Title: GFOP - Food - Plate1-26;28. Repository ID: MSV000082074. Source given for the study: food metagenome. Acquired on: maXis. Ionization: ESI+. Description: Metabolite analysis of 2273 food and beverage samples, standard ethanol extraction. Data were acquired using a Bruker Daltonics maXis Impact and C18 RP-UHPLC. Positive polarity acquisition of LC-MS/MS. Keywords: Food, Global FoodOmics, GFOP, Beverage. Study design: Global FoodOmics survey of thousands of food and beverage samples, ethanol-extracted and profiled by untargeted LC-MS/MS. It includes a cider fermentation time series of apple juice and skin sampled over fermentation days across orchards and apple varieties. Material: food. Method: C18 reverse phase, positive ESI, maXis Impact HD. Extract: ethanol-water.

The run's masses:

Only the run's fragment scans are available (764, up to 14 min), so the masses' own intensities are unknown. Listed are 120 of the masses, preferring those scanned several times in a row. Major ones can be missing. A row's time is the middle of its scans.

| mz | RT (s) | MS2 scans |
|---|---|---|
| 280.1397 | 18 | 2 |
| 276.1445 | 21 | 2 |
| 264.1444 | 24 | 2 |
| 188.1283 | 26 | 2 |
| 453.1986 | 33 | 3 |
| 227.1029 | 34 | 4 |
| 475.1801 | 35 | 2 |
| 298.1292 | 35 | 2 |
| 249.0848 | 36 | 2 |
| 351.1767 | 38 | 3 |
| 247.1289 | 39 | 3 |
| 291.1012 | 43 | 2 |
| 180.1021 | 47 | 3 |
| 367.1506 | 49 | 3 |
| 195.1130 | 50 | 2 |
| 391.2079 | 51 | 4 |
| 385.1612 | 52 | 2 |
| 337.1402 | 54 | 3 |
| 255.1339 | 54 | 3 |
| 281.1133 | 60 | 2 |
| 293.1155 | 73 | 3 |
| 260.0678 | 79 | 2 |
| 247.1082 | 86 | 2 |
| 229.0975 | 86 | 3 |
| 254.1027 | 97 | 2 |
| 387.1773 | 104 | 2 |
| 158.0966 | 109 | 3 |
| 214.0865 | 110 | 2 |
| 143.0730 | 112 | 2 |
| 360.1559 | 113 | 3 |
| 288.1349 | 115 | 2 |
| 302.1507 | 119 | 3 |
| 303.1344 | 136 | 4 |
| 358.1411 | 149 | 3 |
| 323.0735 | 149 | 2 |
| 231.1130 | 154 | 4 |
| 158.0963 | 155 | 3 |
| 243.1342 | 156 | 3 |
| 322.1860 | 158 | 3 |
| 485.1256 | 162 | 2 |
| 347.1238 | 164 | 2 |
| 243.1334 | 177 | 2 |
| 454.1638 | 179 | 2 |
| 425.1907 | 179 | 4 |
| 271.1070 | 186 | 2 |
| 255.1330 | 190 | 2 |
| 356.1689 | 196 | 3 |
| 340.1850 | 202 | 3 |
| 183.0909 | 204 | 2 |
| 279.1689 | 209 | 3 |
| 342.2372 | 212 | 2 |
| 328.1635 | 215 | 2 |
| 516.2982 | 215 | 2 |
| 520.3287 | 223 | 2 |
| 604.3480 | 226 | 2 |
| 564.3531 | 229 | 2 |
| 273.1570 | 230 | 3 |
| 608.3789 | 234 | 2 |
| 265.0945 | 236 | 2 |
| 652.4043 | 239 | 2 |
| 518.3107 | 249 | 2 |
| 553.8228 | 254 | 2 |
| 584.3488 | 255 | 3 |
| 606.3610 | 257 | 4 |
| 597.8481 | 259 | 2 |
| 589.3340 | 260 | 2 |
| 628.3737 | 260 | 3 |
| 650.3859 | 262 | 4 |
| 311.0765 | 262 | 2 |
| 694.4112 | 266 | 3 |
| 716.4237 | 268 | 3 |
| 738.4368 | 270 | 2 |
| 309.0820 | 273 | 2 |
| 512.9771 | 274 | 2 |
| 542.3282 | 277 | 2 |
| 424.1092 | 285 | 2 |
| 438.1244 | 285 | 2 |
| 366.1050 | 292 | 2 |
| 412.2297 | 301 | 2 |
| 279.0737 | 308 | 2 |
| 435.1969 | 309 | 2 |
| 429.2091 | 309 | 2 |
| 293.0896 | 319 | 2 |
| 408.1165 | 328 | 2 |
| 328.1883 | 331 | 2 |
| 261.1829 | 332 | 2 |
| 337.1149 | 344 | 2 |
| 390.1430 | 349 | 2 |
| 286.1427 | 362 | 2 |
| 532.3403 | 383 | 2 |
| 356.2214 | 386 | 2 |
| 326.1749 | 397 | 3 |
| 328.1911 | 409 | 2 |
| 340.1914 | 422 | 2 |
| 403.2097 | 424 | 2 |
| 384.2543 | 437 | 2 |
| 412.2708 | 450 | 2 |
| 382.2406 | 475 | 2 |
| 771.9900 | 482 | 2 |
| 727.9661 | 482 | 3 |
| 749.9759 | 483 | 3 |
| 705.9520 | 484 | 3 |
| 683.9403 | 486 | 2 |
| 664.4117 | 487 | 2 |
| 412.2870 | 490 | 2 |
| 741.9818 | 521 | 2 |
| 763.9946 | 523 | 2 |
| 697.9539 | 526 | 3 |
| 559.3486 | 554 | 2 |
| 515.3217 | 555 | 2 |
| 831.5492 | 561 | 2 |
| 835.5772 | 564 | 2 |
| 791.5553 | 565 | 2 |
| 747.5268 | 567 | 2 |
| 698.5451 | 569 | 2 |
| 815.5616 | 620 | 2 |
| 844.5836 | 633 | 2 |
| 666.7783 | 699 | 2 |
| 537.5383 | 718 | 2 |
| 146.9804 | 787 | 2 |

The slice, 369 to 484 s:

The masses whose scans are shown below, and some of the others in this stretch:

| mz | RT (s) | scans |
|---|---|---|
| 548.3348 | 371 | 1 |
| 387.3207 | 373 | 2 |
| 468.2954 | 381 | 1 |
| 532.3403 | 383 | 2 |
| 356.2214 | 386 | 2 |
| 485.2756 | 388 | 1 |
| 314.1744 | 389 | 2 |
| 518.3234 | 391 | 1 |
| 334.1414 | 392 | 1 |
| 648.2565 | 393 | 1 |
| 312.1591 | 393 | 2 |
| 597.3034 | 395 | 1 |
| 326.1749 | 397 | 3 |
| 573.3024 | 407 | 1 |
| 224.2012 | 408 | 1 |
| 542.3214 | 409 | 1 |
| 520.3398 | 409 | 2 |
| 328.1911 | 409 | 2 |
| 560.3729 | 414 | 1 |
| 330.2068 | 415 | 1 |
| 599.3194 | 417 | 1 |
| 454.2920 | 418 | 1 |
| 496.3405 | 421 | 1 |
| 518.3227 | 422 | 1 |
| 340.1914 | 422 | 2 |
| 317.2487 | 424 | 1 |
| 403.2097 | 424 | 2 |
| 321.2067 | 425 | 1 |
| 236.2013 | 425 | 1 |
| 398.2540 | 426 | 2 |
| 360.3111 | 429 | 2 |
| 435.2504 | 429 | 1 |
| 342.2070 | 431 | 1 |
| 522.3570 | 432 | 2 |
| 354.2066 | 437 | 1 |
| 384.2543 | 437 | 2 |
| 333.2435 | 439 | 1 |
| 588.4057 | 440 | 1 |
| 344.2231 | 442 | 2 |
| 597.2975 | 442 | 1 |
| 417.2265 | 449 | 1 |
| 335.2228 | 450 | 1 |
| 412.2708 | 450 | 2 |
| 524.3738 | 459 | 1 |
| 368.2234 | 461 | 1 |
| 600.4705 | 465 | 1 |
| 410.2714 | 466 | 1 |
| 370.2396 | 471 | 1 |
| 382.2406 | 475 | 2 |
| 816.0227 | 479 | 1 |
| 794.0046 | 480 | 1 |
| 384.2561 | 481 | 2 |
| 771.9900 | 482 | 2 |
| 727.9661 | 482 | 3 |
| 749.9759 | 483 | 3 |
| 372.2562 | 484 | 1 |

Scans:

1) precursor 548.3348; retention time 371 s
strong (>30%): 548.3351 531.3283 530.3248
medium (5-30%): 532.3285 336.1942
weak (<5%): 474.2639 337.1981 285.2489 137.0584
Precursor loses H2O to 530.3248. Ranked ion formulas (unconfirmed): C29H46N3O7+ 0.16; C32H47NNaO5+ 0.15. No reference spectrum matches.

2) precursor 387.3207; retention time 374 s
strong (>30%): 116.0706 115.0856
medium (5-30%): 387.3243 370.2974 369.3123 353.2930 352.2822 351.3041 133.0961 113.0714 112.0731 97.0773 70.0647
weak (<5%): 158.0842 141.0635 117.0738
[M+H]+ of C21H42N2O4; a weak lead is 3-hydroxyhexadecanoyl ornithine, CCCCCCCCCCCCCC(O)CC(=O)NC(CCCN)C(=O)O or something close to it. Likely class: Carboxylic acids and derivatives.
Fragment ions: 387.3243 = precursor; 370.2974 = C21H40NO4+ (NH3 lost); 369.3123 = C21H41N2O3+ (H2O lost); 352.2822 = C21H38NO3+ (H2O + NH3 lost); 133.0961 = C5H13N2O2+; 116.0706 = C5H10NO2+; 115.0856 = C5H11N2O+; 113.0714 = C5H9N2O+; 97.0773 = C5H9N2+; 70.0647 = C4H8N+

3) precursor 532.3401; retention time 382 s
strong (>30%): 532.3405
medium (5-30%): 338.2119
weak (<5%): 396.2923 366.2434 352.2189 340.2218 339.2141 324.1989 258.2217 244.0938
Tentative composition C27H51NO7P+. Another ion of the same compound would help confirm this.
Fragment ions: 532.3405 = precursor; 340.2218 = C15H35NO5P+ (C12H16O2 lost); 338.2119 = C15H33NO5P+ (C12H18O2 lost); 258.2217 = C18H28N+; 244.0938 = C7H19NO6P+

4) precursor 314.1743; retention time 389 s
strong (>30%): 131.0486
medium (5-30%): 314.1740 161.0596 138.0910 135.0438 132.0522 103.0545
Ion formula C19H24NO3+; adduct and structure open. Likely class: Benzodioxoles.
Fragment ions: 314.1740 = precursor; 161.0596 = C10H9O2+ (C9H15NO lost); 138.0910 = C8H12NO+ (C11H12O2 lost); 135.0438 = C8H7O2+ (C11H17NO lost); 131.0486 = C9H7O+ (C10H17NO2 lost); 103.0545 = C8H7+

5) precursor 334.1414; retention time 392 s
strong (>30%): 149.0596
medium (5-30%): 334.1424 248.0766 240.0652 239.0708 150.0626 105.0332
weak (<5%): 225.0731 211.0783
[M+Na]+ of C19H21NO3; best candidate, uncertain: Piperettine, O=C(C=CC=CC=Cc1ccc2c(c1)OCO2)N1CCCCC1. Likely class: Benzodioxoles. Another ion of the same compound would help confirm this.
Fragment ions: 334.1424 = precursor; 239.0708 = C15H11O3+ (C4H10NNa lost); 149.0596 = C9H9O2+ (C10H12NNaO lost); 105.0332 = C7H5O+

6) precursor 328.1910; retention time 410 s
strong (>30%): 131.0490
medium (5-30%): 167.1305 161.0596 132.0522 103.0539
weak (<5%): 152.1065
Ion formula C20H26NO3+; adduct and structure open.
Fragment ions: 161.0596 = C10H9O2+ (C10H17NO lost); 152.1065 = C9H14NO+ (C11H12O2 lost); 131.0490 = C9H7O+ (C11H19NO2 lost); 103.0539 = C8H7+

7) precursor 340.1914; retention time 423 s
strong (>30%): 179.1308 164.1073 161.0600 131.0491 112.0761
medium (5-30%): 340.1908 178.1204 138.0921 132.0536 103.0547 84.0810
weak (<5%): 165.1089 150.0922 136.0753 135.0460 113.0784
Ion formula C21H26NO3+; adduct and structure open.
Fragment ions: 340.1908 = precursor; 164.1073 = C10H14NO+ (C11H12O2 lost); 161.0600 = C10H9O2+ (C11H17NO lost); 138.0921 = C8H12NO+; 136.0753 = C8H10NO+; 131.0491 = C9H7O+; 112.0761 = C6H10NO+; 103.0547 = C8H7+; 84.0810 = C5H10N+

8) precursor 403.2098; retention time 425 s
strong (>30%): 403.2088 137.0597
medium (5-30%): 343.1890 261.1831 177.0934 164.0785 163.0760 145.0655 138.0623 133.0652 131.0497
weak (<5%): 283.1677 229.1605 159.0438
[M+Na]+ of C21H32O6; probably Diacetoxy-6-gingerdiol, CCCCCC(CC(CCc1ccc(O)c(OC)c1)OC(C)=O)OC(C)=O or a near isomer. Likely class: Fatty Acyls.
Fragment ions: 403.2088 = precursor; 343.1890 = C19H28NaO4+ (C2H4O2 lost); 163.0760 = C10H11O2+; 159.0438 = C10H7O2+; 145.0655 = C10H9O+; 137.0597 = C8H9O2+; 133.0652 = C9H9O+; 131.0497 = C9H7O+

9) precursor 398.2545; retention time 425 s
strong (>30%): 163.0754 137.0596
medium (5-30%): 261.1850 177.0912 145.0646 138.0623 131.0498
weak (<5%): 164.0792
Appears at about the same time as scan 8, and together they fit one molecule, C21H32O6, as [M+Na]+ there and [M+NH4]+ here. [M+NH4]+ of C21H32O6; a weak lead is Diacetoxy-6-gingerdiol, CCCCCC(CC(CCc1ccc(O)c(OC)c1)OC(C)=O)OC(C)=O or something close to it.
Fragment ions: 261.1850 = C17H25O2+ (C4H11NO4 lost); 177.0912 = C11H13O2+; 163.0754 = C10H11O2+; 145.0646 = C10H9O+; 137.0596 = C8H9O2+; 131.0498 = C9H7O+

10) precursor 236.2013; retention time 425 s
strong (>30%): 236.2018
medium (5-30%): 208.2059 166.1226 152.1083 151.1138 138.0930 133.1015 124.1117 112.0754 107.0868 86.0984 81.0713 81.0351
Ion formula C15H26NO+; adduct and structure open.
Fragment ions: 236.2018 = precursor; 208.2059 = C14H26N+ (CO lost); 166.1226 = C10H16NO+ (C5H10 lost); 152.1083 = C9H14NO+ (C6H12 lost); 133.1015 = C10H13+ (C5H13NO lost); 124.1117 = C8H14N+ (C7H12O lost); 112.0754 = C6H10NO+ (C9H16 lost); 107.0868 = C8H11+ (C7H15NO lost); 81.0713 = C6H9+ (C9H17NO lost)

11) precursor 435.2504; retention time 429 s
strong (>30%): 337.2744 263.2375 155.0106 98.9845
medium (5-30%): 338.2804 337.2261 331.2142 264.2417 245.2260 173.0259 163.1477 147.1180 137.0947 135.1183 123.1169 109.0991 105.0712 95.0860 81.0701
A weak lead: LPA 18:2, C21H39O7P, [M+H]+.
Fragment ions: 337.2744 = C21H37O3+ (H3PO4 lost); 263.2375 = C18H31O+ (C3H9O6P lost); 245.2260 = C18H29+; 163.1477 = C12H19+; 155.0106 = C3H8O5P+; 147.1180 = C11H15+; 137.0947 = C9H13O+; 135.1183 = C10H15+; 123.1169 = C9H15+; 105.0712 = C8H9+; 98.9845 = H4O4P+; 95.0860 = C7H11+; 81.0701 = C6H9+

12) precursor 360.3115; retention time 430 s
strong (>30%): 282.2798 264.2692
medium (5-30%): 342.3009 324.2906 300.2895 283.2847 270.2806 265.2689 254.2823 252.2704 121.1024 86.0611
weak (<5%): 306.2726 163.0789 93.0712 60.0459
A weak lead: Cer 20:0;O3, C20H41NO4, [M+H]+.
Fragment ions: 342.3009 = C20H40NO3+ (H2O lost); 324.2906 = C20H38NO2+ (2 H2O lost); 300.2895 = C18H38NO2+ (C2H4O2 lost); 282.2798 = C18H36NO+ (C2H6O3 lost); 270.2806 = C17H36NO+ (C3H6O3 lost); 264.2692 = C18H34N+; 254.2823 = C17H36N+ (C3H6O4 lost); 252.2704 = C17H34N+ (C3H8O4 lost); 121.1024 = C9H13+; 86.0611 = C4H8NO+; 60.0459 = C2H6NO+

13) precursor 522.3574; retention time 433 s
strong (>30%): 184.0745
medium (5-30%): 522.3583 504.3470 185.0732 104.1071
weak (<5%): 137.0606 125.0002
LPC 18:1, C26H52NO7P, [M+H]+; lysophosphatidylcholine by its class-specific fragments.
Fragment ions: 522.3583 = precursor; 504.3470 = C26H51NO6P+ (H2O lost); 104.1071 = C5H14NO+

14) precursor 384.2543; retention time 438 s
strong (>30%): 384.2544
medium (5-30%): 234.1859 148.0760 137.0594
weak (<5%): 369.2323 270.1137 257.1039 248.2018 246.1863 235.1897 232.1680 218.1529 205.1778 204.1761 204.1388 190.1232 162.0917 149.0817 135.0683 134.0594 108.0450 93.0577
Ranked ion formulas (unconfirmed): C24H34NO3+ 0.76. The first would be C24H33NO3 as [M+H]+. Assuming C24H34NO3+: peaks explained: 270.1137 C16H16NO3+, 248.2018 C16H26NO+, 246.1863 C16H24NO+, 234.1859 C15H24NO+, 232.1680 C15H22NO+, 218.1529 C14H20NO+, 204.1761 C14H22N+, 204.1388 C13H18NO+, 190.1232 C12H16NO+, 162.0917 C10H12NO+, 148.0760 C9H10NO+, 137.0594 C8H9O2+, 134.0594 C8H8NO+, 108.0450 C6H6NO+. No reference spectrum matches.

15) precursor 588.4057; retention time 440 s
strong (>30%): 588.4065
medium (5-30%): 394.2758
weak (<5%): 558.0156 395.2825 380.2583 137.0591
Tentative composition C30H55N5NaO5+. Another ion of the same compound would help confirm this.
Fragment ions: 588.4065 = precursor; 395.2825 = C23H39O5+ (C7H16N5Na lost); 394.2758 = C18H37N5NaO3+ (C12H18O2 lost); 380.2583 = C23H35NNaO2+; 137.0591 = C8H9O2+

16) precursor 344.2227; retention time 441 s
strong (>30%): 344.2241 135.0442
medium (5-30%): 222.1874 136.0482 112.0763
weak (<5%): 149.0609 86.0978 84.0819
Level 2: Piperolein B | C21H29NO3 | [M+H]+ | O=C(CCCCCCC=Cc1ccc2c(c1)OCO2)N1CCCCC1.
Fragment ions: 344.2241 = precursor; 135.0442 = C8H7O2+; 112.0763 = C6H10NO+ (piece *C(=O)N1CCCCC1); 86.0978 = C5H12N+ (piece *N1CCCCC1); 84.0819 = C5H10N+ tetrahydropyridinium (piperidine type)

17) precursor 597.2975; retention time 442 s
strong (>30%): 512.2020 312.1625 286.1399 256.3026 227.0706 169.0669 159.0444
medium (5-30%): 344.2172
Ion C36H41N2O6+, likely [M+H]+ of C36H40N2O6; structure open. This scan alone may not settle the call.
Possible structures for C36H40N2O6 [M+H]+ (probability): O=C(C1C=CC(C=Cc2ccc3c(c2)OCO3)C(C=Cc2ccc3c(c2)OCO3)C1C(=O)N1CCCCC1)N1CCCCC1 0.07; Pipercyclobutanamide B, O=C(C=CC1C(C=CC=Cc2ccc3c(c2)OCO3)C(C(=O)N2CCCCC2)C1c1ccc2c(c1)OCO2)N1CCCCC1 0.04; O=C(C=CC1C(C=Cc2ccc3c(c2)OCO3)C(C=Cc2ccc3c(c2)OCO3)C1C(=O)N1CCCCC1)N1CCCCC1 0.04; O=C(C=CC1C(C=Cc2ccc3c(c2)OCO3)C(C=CC(=O)N2CCCCC2)C1c1ccc2c(c1)OCO2)N1CCCCC1 (in silico) 0.03; none of these 0.82
Fragment ions: 512.2020 = C31H30NO6+ (C5H11N lost); 227.0706 = C14H11O3+; 159.0444 = C10H7O2+

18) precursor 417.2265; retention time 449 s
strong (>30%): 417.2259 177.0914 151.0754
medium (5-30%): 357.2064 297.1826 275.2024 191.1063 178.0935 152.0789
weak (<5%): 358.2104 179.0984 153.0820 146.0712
[M+Na]+ of C22H34O6; probably CCCCCC(CC(CCc1ccc(OC)c(OC)c1)OC(C)=O)OC(C)=O or a near isomer.
Fragment ions: 417.2259 = precursor; 275.2024 = C18H27O2+ (C4H7NaO4 lost); 191.1063 = C12H15O2+; 177.0914 = C11H13O2+; 151.0754 = C9H11O2+

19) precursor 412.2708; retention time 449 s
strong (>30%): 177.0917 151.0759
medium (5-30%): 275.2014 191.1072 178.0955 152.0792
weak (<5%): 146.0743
Appears at about the same time as scan 18, and together they fit one molecule, C22H34O6, as [M+Na]+ there and [M+NH4]+ here. [M+NH4]+ of C22H34O6; probably CCCCCC(CC(CCc1ccc(OC)c(OC)c1)OC(C)=O)OC(C)=O or a near isomer. Likely class: Fatty Acyls.
Fragment ions: 275.2014 = C18H27O2+ (C4H11NO4 lost); 191.1072 = C12H15O2+; 177.0917 = C11H13O2+; 151.0759 = C9H11O2+

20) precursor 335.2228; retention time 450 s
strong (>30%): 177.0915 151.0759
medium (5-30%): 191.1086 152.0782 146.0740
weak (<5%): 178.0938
Ion C20H31O4+, likely [M+H-H2O]+ of C20H32O5; structure open. This scan alone may not settle the call.
Possible structures for C20H32O5 [M+H-H2O]+ (probability): CCCCCC(CC(O)CCc1ccc(OC)c(OC)c1)OC(C)=O 0.25; CCCCCC(O)CC(CCc1ccc(OC)c(OC)c1)OC(C)=O 0.16; none of these 0.59
Fragment ions: 177.0915 = C11H13O2+ (C9H18O2 lost); 151.0759 = C9H11O2+ (C11H20O2 lost)

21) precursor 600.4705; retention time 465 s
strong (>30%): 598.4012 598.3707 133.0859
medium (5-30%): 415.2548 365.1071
[M+NH4]+ of C30H62O10; a weak lead is Polidocanol, CCCCCCCCCCCCOCCOCCOCCOCCOCCOCCOCCOCCOCCO or something close to it.
Fragment ions: 415.2548 = C18H39O10+ (C12H27N lost); 133.0859 = C6H13O3+

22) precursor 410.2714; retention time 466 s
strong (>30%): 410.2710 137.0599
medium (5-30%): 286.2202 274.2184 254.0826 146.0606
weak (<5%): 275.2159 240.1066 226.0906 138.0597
Ranked ion formulas (unconfirmed): C23H40NO3S+ 0.59. The first would be C23H39NO3S as [M+H]+. Assuming C23H40NO3S+: assigned product ions: 286.2202 C16H32NOS+, 254.0826 C12H16NO3S+, 240.1066 C12H18NO2S+, 226.0906 C11H16NO2S+, 146.0606 C9H8NO+, 138.0597 C4H12NO2S+, 137.0599 C8H9O2+. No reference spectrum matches.

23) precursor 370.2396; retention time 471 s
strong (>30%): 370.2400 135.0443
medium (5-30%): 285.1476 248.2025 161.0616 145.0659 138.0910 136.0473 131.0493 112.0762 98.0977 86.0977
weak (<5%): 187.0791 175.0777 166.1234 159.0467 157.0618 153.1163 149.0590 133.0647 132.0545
[M+H]+ of C23H31NO3; best candidate, uncertain: O=C(C=CCCCCCCC=Cc1ccc2c(c1)OCO2)N1CCCCC1.
Possible structures for C23H31NO3 [M+H]+ (probability): O=C(C=CCCCCCCC=Cc1ccc2c(c1)OCO2)N1CCCCC1 0.59; none of these 0.41
Fragment ions: 370.2400 = precursor; 285.1476 = C18H21O3+ (C5H11N lost); 248.2025 = C16H26NO+ (C7H6O2 lost); 166.1234 = C10H16NO+; 149.0590 = C9H9O2+; 145.0659 = C10H9O+; 138.0910 = C8H12NO+; 135.0443 = C8H7O2+; 131.0493 = C9H7O+; 112.0762 = C6H10NO+; 98.0977 = C6H12N+; 86.0977 = C5H12N+

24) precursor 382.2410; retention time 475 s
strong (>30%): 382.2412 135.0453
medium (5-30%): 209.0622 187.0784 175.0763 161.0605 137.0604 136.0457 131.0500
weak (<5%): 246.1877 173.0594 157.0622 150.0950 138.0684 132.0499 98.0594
Ion formula C24H32NO3+; adduct and structure open.
Fragment ions: 382.2412 = precursor; 175.0763 = C11H11O2+; 173.0594 = C11H9O2+; 161.0605 = C10H9O2+; 137.0604 = C8H9O2+; 135.0453 = C8H7O2+; 131.0500 = C9H7O+; 98.0594 = C5H8NO+

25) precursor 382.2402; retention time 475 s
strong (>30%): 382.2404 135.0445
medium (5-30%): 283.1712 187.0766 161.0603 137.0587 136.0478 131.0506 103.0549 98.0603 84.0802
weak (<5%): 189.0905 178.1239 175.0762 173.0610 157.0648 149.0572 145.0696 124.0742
[M+H]+ of C24H31NO3; a weak lead is O=C(C=CC=CCCCCCCC=Cc1ccc2c(c1)OCO2)N1CCCC1 or something close to it. Likely class: Benzodioxoles.
Fragment ions: 382.2404 = precursor; 283.1712 = C19H23O2+ (C5H9NO lost); 189.0905 = C12H13O2+ (C12H19NO lost); 187.0766 = C12H11O2+ (C12H21NO lost); 161.0603 = C10H9O2+; 137.0587 = C8H9O2+; 135.0445 = C8H7O2+; 131.0506 = C9H7O+; 124.0742 = C7H10NO+; 103.0549 = C8H7+; 98.0603 = C5H8NO+; 84.0802 = C5H10N+

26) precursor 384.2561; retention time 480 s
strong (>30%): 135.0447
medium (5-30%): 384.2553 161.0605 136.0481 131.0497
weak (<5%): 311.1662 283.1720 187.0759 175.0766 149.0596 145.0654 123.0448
[M+H]+ of guineensine (C24H33NO3); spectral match. CC(C)CNC(=O)C=CC=CCCCCCCC=Cc1ccc2c(c1)OCO2 Chain isomers are possible.
Fragment ions: 384.2553 = precursor; 187.0759 = C12H11O2+ (C12H23NO lost); 175.0766 = C11H11O2+; 161.0605 = C10H9O2+; 149.0596 = C9H9O2+; 145.0654 = C10H9O+; 135.0447 = C8H7O2+; 131.0497 = C9H7O+; 123.0448 = C7H7O2+

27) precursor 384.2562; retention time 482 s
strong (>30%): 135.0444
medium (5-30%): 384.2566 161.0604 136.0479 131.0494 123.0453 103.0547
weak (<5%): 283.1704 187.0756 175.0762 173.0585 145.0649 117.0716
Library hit: guineensine; C24H33NO3; [M+H]+; CC(C)CNC(=O)C=CC=CCCCCCCC=Cc1ccc2c(c1)OCO2. Chain, branch and double-bond positions are not determined.
Fragment ions: 384.2566 = precursor; 283.1704 = C19H23O2+ (C5H11NO lost); 187.0756 = C12H11O2+ (C12H23NO lost); 175.0762 = C11H11O2+; 173.0585 = C11H9O2+; 161.0604 = C10H9O2+; 145.0649 = C10H9O+; 135.0444 = C8H7O2+; 131.0494 = C9H7O+; 123.0453 = C7H7O2+; 103.0547 = C8H7+

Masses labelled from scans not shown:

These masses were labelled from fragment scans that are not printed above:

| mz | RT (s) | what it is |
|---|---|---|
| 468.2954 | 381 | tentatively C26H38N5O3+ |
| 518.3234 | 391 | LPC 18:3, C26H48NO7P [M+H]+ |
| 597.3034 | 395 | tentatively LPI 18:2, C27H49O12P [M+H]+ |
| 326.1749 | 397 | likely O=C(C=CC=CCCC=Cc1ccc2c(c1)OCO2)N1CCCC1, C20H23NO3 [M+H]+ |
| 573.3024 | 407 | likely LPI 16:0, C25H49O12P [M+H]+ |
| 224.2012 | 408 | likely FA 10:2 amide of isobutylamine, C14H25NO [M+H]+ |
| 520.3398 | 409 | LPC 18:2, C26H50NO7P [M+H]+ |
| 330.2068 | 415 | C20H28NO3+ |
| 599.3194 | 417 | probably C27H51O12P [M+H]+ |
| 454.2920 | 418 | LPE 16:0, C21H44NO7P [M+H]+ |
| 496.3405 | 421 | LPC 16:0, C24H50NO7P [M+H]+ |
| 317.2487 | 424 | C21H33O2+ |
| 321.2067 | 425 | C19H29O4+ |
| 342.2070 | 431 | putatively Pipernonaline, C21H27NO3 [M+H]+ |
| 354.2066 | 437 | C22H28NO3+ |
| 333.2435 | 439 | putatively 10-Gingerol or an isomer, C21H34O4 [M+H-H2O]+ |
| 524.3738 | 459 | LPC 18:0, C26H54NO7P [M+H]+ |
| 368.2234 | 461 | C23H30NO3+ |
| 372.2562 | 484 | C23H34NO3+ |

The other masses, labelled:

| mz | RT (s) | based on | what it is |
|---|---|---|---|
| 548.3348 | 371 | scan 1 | unlabelled |
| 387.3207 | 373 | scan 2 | tentatively 3-hydroxyhexadecanoyl ornithine or an isomer, C21H42N2O4 [M+H]+ |
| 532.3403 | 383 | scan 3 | tentatively C27H51NO7P+ |
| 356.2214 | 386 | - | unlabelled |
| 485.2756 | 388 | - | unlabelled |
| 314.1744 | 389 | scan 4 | C19H24NO3+ |
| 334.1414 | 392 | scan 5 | tentatively Piperettine, C19H21NO3 [M+Na]+ |
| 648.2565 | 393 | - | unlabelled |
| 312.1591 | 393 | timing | probably [M+H]+ of the molecule that gives 334.1414 (tentatively Piperettine) |
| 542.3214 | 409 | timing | probably [M+Na]+ of the molecule that gives 520.3398 (LPC 18:2) |
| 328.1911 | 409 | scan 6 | C20H26NO3+ |
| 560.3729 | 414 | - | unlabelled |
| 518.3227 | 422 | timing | probably [M+Na]+ of the molecule that gives 496.3405 (LPC 16:0) |
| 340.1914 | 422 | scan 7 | C21H26NO3+ |
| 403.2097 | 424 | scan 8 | likely Diacetoxy-6-gingerdiol or an isomer, C21H32O6 [M+Na]+ |
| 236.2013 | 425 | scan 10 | C15H26NO+ |
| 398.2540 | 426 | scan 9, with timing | probably [M+NH4]+ of the molecule that gives 403.2097 (likely Diacetoxy-6-gingerdiol or an isomer) |
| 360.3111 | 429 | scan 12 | tentatively Cer 20:0;O3, C20H41NO4 [M+H]+ |
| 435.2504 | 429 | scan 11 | tentatively LPA 18:2, C21H39O7P [M+H]+ |
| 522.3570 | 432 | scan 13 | LPC 18:1, C26H52NO7P [M+H]+ |
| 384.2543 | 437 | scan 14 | unlabelled |
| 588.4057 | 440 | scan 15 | tentatively C30H55N5NaO5+ |
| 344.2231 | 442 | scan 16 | putatively Piperolein B, C21H29NO3 [M+H]+ |
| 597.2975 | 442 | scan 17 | probably C36H40N2O6 [M+H]+ |
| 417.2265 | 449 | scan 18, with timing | probably [M+Na]+ of the molecule that gives 412.2708 (likely CCCCCC(CC(CCc1ccc(OC)c(OC)c1)OC(C)=O)OC(C)=O or an isomer) |
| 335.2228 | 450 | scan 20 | probably C20H32O5 [M+H-H2O]+ |
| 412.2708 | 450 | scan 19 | likely CCCCCC(CC(CCc1ccc(OC)c(OC)c1)OC(C)=O)OC(C)=O or an isomer, C22H34O6 [M+NH4]+ |
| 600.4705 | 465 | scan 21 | tentatively Polidocanol or an isomer, C30H62O10 [M+NH4]+, usually a lab contaminant |
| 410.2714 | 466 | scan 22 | unlabelled |
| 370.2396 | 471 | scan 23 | tentatively O=C(C=CCCCCCCC=Cc1ccc2c(c1)OCO2)N1CCCCC1, C23H31NO3 [M+H]+ |
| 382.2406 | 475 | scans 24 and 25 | tentatively O=C(C=CC=CCCCCCCC=Cc1ccc2c(c1)OCO2)N1CCCC1 or an isomer, C24H31NO3 [M+H]+ |
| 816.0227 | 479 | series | likely a PEG-type polymer or detergent, one of a series 44.026 Da apart in neutral mass |
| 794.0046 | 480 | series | likely a PEG-type polymer or detergent, one of a series 44.026 Da apart in neutral mass |
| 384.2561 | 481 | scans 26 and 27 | putatively guineensine or an isomer, C24H33NO3 [M+H]+ |
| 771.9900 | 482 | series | likely a PEG-type polymer or detergent, one of a series 44.026 Da apart in neutral mass |
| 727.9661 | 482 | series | likely a PEG-type polymer or detergent, one of a series 44.026 Da apart in neutral mass |
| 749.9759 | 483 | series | likely a PEG-type polymer or detergent, one of a series 44.026 Da apart in neutral mass |

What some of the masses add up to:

- At 392 s, 2 masses probably come from one molecule, tentatively Piperettine (C19H21NO3): 334.1414 [M+Na]+ and 312.1591 [M+H]+.
- At 409 s, 2 masses probably come from one molecule, LPC 18:2 (C26H50NO7P): 520.3398 [M+H]+ and 542.3214 [M+Na]+.
- At 421 s, 2 masses probably come from one molecule, LPC 16:0 (C24H50NO7P): 496.3405 [M+H]+ and 518.3227 [M+Na]+.
- At 424 s, 2 masses probably come from one molecule, likely Diacetoxy-6-gingerdiol or an isomer (C21H32O6): 403.2097 [M+Na]+ and 398.2540 [M+NH4]+.
- At 450 s, 2 masses probably come from one molecule, likely CCCCCC(CC(CCc1ccc(OC)c(OC)c1)OC(C)=O)OC(C)=O or an isomer (C22H34O6): 412.2708 [M+NH4]+ and 417.2265 [M+Na]+.